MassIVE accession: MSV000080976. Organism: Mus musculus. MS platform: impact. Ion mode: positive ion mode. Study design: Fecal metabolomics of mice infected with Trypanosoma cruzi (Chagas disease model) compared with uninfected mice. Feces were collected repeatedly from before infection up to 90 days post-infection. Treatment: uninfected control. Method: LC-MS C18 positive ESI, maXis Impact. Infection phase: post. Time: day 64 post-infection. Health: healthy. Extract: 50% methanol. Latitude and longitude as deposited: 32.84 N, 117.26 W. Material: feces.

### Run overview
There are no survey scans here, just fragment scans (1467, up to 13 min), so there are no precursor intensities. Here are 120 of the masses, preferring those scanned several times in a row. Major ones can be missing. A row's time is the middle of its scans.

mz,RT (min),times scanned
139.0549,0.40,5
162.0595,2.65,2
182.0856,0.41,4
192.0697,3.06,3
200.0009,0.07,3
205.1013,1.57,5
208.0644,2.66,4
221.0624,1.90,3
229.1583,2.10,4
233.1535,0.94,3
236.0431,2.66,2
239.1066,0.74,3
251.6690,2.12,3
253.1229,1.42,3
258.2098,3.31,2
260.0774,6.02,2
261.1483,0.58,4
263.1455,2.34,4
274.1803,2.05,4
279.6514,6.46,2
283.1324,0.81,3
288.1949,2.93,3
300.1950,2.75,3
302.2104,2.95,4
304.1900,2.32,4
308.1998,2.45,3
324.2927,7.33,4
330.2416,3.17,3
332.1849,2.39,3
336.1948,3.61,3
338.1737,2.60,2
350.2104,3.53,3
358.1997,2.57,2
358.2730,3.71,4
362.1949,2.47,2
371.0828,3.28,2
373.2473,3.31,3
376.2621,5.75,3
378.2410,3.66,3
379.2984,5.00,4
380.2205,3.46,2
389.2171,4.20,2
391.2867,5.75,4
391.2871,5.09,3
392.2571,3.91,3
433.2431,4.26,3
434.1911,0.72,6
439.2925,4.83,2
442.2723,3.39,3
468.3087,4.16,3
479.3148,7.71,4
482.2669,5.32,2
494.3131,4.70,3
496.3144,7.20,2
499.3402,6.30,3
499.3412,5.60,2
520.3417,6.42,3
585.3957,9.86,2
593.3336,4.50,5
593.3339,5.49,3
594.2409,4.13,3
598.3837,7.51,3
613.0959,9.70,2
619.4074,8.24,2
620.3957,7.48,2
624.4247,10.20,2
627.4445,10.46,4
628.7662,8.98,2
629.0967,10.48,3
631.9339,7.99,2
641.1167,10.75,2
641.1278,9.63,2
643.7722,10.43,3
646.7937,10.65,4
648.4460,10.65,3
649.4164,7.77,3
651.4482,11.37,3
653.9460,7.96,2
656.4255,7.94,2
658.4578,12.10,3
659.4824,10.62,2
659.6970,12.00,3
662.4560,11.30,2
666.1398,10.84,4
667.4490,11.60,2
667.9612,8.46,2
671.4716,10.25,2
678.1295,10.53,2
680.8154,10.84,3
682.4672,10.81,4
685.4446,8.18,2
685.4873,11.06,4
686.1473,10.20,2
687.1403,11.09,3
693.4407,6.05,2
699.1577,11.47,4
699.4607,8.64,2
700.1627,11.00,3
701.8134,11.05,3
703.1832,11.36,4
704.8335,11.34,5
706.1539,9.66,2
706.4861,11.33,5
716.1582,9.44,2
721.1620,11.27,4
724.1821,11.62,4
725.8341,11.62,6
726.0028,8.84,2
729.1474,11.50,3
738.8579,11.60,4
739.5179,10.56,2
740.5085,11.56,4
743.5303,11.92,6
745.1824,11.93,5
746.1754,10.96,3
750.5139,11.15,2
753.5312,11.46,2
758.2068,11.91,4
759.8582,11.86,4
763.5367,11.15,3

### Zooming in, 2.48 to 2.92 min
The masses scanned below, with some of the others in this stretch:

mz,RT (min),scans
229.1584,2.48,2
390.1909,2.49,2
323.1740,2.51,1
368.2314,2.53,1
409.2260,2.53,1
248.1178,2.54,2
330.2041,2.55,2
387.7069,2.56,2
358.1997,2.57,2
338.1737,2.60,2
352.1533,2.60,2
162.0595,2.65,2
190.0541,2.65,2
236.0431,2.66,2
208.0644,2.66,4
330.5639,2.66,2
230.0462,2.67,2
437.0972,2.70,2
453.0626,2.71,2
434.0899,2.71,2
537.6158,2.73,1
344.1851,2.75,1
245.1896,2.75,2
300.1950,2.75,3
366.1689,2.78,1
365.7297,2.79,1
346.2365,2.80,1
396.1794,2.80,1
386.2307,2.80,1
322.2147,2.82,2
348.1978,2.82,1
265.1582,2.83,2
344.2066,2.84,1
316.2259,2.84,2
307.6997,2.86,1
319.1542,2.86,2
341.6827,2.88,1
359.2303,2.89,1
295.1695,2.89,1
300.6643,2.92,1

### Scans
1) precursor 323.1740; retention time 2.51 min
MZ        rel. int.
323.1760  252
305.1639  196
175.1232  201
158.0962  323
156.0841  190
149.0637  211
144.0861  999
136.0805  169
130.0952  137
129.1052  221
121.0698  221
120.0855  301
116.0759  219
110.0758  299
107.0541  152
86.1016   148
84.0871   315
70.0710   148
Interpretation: Tentative composition C20H23N2O2+. Some main peaks are unassigned, so the spectrum may be mixed.

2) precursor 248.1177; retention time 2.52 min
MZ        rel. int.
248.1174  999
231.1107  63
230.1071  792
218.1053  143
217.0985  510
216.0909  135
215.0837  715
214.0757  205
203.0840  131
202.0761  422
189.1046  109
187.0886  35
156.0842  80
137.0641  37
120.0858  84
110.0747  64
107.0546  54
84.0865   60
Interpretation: Tentative formulas, best first: C10H19ClN3O2+, score 0.14. Losses from the precursor: H2O to 230.1071, CH4O to 216.0909, C2H6O to 202.0761.

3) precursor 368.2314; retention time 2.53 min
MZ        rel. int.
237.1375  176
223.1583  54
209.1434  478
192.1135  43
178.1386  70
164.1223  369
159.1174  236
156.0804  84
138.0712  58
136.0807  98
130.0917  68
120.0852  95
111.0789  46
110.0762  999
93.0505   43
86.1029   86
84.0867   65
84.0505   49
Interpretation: Composition C17H30N5O4+; not identified further. Some main peaks are unassigned, so the spectrum may be mixed.

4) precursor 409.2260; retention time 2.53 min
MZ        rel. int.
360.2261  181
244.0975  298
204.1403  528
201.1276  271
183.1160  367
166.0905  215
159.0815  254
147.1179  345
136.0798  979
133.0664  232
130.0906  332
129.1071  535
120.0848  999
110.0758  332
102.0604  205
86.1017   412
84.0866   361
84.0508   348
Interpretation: Unassigned.

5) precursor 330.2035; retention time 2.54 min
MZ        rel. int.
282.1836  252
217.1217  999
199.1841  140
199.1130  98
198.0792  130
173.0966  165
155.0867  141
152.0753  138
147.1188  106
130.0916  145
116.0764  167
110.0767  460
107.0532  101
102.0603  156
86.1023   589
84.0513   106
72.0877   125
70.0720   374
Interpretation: C15H28N3O5+; most likely C15H27N3O5 as [M+H]+. No structure assigned. Some main peaks are unassigned, so the spectrum may be mixed.

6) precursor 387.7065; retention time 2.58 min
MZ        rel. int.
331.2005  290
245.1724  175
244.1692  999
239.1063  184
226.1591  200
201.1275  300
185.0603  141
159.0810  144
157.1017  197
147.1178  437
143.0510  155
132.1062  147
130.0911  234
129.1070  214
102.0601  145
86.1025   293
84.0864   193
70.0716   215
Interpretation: Unassigned.

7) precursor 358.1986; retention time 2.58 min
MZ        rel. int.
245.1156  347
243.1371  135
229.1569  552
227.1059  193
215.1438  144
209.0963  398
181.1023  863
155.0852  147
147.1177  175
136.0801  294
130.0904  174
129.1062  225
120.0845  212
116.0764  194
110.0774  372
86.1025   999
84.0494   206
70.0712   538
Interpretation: C16H28N3O6+; most likely C16H27N3O6 as [M+H]+. No structure assigned. Some main peaks are unassigned, so the spectrum may be mixed.

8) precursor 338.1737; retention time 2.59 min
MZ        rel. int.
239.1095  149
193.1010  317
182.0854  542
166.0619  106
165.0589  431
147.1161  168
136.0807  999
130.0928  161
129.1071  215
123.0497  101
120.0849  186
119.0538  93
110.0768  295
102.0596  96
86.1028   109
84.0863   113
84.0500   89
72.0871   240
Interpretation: Tentative composition C16H24N3O5+. Some main peaks are unassigned, so the spectrum may be mixed.

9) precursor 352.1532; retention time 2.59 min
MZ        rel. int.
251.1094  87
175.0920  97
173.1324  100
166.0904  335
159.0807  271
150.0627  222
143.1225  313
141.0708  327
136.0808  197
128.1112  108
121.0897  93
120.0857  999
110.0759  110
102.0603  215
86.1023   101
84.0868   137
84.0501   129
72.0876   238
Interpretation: C16H22N3O6+; most likely C16H21N3O6 as [M+H]+. No structure assigned.

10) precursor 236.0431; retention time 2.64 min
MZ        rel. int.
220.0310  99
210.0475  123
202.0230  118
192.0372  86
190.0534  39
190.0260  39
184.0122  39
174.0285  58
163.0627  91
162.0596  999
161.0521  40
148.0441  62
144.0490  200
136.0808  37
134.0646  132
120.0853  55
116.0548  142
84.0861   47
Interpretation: Tentative formulas, best first: C8H14NO3S2+, score 0.25.

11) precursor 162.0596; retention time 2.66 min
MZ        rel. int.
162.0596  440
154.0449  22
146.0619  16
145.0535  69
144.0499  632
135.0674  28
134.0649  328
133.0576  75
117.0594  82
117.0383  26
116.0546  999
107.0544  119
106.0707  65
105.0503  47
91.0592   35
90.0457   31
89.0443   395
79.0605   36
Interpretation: C6H12NO2S+; most likely C6H11NO2S as [M+H]+. No structure assigned. A better scan would help confirm this. (p = 0.77).
Peak assignments: 107.0544: C4H11OS+ (C2HNO lost) | 116.0546: C5H10NS+ (CH2O2 lost) | 134.0649: C5H12NOS+ (CO lost) | 144.0499: C6H10NOS+ (H2O lost) | 162.0596: C6H12NO2S+ precursor

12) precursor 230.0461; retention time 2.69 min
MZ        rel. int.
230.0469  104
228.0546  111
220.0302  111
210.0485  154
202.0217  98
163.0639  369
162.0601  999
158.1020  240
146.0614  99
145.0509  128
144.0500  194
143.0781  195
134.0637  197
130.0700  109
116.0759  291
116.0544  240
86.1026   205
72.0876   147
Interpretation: C7H13NNaO4S+; most likely C7H13NO4S as [M+Na]+. No structure assigned. (p = 0.78). Class: Carboxylic acids and derivatives. Another ion of the same compound would help confirm this.
Peak assignments: 116.0544: C5H10NS+ (C2H3NaO4 lost) | 134.0637: C5H12NOS+ (C2HNaO3 lost) | 144.0500: C6H10NOS+ (CH3NaO3 lost) | 145.0509: C6H9O4+ (CH4NNaS lost) | 162.0601: C6H12NO2S+ (CHNaO2 lost) | 230.0469: C7H13NNaO4S+ precursor

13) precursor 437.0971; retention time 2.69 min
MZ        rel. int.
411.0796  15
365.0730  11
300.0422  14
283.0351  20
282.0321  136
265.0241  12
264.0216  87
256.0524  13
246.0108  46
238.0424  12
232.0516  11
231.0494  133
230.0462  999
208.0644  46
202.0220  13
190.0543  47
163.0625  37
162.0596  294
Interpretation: Tentative composition C20H18N2NaO8+. (p = 0.87).
Peak assignments: 230.0462: C12H8NO4+

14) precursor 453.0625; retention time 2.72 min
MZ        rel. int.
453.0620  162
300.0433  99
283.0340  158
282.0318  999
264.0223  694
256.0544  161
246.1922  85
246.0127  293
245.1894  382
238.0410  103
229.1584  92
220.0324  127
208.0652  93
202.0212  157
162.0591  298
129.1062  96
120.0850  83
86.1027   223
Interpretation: Tentative formulas, best first: C17H23ClKN4O2S2+, score 0.39.

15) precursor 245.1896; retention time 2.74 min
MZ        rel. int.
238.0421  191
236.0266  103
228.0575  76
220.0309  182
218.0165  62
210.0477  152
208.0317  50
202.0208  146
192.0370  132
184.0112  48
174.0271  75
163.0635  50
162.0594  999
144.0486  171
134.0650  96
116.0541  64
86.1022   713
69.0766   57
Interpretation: Tentative composition C12H25N2O3+. A better scan would help confirm this. Some main peaks are unassigned, so the spectrum may be mixed.

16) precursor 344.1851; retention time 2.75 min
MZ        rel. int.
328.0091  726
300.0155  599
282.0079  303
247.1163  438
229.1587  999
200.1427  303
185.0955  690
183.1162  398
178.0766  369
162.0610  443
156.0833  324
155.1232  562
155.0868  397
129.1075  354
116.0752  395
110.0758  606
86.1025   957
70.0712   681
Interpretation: No confident match or formula.

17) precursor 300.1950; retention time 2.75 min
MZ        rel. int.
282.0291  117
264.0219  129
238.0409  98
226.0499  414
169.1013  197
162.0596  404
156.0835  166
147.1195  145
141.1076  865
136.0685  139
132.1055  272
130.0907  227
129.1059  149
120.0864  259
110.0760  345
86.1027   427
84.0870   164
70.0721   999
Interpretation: Tentative composition C14H26N3O4+. A better scan would help confirm this. Some main peaks are unassigned, so the spectrum may be mixed.

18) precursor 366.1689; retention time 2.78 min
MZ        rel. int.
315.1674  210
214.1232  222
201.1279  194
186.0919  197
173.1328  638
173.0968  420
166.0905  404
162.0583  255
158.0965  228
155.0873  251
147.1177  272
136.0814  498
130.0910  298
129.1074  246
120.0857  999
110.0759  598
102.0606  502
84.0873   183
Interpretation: Composition C17H24N3O6+; not identified further.

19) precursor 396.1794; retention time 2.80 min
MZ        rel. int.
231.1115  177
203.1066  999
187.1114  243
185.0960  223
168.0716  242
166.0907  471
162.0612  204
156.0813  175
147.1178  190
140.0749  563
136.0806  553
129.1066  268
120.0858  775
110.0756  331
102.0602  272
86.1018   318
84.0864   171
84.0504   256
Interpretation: C18H26N3O7+; most likely C18H25N3O7 as [M+H]+. No structure assigned.

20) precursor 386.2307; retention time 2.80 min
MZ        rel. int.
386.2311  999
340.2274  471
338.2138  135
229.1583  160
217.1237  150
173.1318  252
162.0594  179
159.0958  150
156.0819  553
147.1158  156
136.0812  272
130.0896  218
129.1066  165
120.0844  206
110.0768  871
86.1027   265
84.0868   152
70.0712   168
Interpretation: Tentative composition C18H32N3O6+. A better scan would help confirm this.

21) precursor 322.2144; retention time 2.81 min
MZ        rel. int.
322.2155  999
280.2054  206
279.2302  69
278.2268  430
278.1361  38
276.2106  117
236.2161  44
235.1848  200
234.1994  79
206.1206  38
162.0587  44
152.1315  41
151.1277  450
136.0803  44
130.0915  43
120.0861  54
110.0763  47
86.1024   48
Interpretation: Losses from the precursor: C2H2O to 280.2054, CO2 to 278.2268, CH2O2 to 276.2106.

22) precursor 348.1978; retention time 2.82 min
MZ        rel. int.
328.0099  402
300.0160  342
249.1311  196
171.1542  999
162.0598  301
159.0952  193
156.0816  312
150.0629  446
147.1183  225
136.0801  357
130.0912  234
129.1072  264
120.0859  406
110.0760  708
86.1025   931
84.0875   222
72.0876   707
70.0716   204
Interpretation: Unassigned.

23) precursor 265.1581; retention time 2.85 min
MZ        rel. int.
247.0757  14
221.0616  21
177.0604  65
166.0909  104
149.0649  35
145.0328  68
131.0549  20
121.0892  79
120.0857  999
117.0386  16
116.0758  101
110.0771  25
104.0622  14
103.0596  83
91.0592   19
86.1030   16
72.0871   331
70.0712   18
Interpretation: C14H21N2O3+; most likely C14H20N2O3 as [M+H]+. No structure assigned. Some main peaks are unassigned, so the spectrum may be mixed.

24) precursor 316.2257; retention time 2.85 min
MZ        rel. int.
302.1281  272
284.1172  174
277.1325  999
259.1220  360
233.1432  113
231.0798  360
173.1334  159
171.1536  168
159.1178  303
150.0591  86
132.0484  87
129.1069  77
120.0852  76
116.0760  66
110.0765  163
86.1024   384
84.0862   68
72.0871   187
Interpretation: Tentative composition C15H30N3O4+. A better scan would help confirm this. Some main peaks are unassigned, so the spectrum may be mixed.

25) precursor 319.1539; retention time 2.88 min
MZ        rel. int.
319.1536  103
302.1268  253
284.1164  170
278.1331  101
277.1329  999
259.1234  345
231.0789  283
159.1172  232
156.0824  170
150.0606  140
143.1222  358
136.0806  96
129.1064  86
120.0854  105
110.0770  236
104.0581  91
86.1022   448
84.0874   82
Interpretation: Tentative composition C14H19N6O3+. A better scan would help confirm this. (p = 0.70).
Peak assignments: 156.0824: C11H10N+ (C3H9N5O3 lost) | 231.0789: C12H11N2O3+ (C2H8N4 lost) | 277.1329: C13H17N4O3+ (CH2N2 lost) | 284.1164: C14H14N5O2+ (H2O + NH3 lost) | 302.1268: C14H16N5O3+ (NH3 lost) | 319.1536: C14H19N6O3+ precursor

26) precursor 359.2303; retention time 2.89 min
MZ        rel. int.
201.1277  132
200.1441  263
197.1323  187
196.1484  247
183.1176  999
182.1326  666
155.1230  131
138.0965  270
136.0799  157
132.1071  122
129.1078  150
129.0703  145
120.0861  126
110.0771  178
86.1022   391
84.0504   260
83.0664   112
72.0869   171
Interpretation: Tentatively Gln-Val-Leu, CC(C)CC(NC(=O)C(NC(=O)C(N)CCC(N)=O)C(C)C)C(=O)O or a related isomer (C16H30N4O5, [M+H]+). (p = 0.51).
Structure candidates for C16H30N4O5 [M+H]+, most likely first: Gln-Val-Leu, CC(C)CC(NC(=O)C(NC(=O)C(N)CCC(N)=O)C(C)C)C(=O)O 0.28 | Gln-Val-Ile, CCC(C)C(NC(=O)C(NC(=O)C(N)CCC(N)=O)C(C)C)C(=O)O 0.08 | not listed 0.64
Peak assignments: 129.0703: C10H9+ | 183.1176: C14H15+ | 200.1441: C14H18N+ | 201.1277: C14H17O+

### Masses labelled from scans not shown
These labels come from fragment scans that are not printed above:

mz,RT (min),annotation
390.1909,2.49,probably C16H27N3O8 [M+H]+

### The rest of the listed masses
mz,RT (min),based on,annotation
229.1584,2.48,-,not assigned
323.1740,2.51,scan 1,tentatively C20H23N2O2+ (the spectrum may be mixed)
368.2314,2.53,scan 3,probably C17H30N5O4+ (the spectrum may be mixed)
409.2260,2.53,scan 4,not assigned
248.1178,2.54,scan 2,not assigned
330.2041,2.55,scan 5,probably C15H27N3O5 [M+H]+ (the spectrum may be mixed)
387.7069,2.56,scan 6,not assigned
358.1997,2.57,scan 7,probably C16H27N3O6 [M+H]+ (the spectrum may be mixed)
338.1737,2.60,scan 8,tentatively C16H24N3O5+ (the spectrum may be mixed)
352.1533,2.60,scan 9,probably C16H21N3O6 [M+H]+
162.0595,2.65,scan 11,probably C6H11NO2S [M+H]+
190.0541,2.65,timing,probably [M+H-H2O]+ of the molecule that gives 230.0462 (C7H13NO4S)
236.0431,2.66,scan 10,not assigned
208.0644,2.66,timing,probably [M+H]+ of the molecule that gives 230.0462 (C7H13NO4S)
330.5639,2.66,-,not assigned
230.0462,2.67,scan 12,probably C7H13NO4S [M+Na]+
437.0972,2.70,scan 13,tentatively C20H18N2NaO8+
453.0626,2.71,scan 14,not assigned
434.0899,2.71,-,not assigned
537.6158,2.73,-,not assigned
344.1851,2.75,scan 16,not assigned
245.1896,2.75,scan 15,tentatively C12H25N2O3+ (the spectrum may be mixed)
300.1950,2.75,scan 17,tentatively C14H26N3O4+ (the spectrum may be mixed)
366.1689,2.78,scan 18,probably C17H24N3O6+
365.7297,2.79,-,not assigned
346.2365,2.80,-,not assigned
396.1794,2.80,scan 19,probably C18H25N3O7 [M+H]+
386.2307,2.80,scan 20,tentatively C18H32N3O6+
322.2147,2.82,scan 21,not assigned
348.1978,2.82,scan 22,not assigned
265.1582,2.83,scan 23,probably C14H20N2O3 [M+H]+ (the spectrum may be mixed)
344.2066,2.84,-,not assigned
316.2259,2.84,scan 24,tentatively C15H30N3O4+ (the spectrum may be mixed)
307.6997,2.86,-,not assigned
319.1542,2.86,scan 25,tentatively C14H19N6O3+
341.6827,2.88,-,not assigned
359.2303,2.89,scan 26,"tentatively Gln-Val-Leu or an isomer, C16H30N4O5 [M+H]+"
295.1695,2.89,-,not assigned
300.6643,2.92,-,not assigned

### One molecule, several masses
- At 2.67 min, 3 masses probably come from one molecule, C7H13NO4S: 230.0462 [M+Na]+, 208.0644 [M+H]+ and 190.0541 [M+H-H2O]+.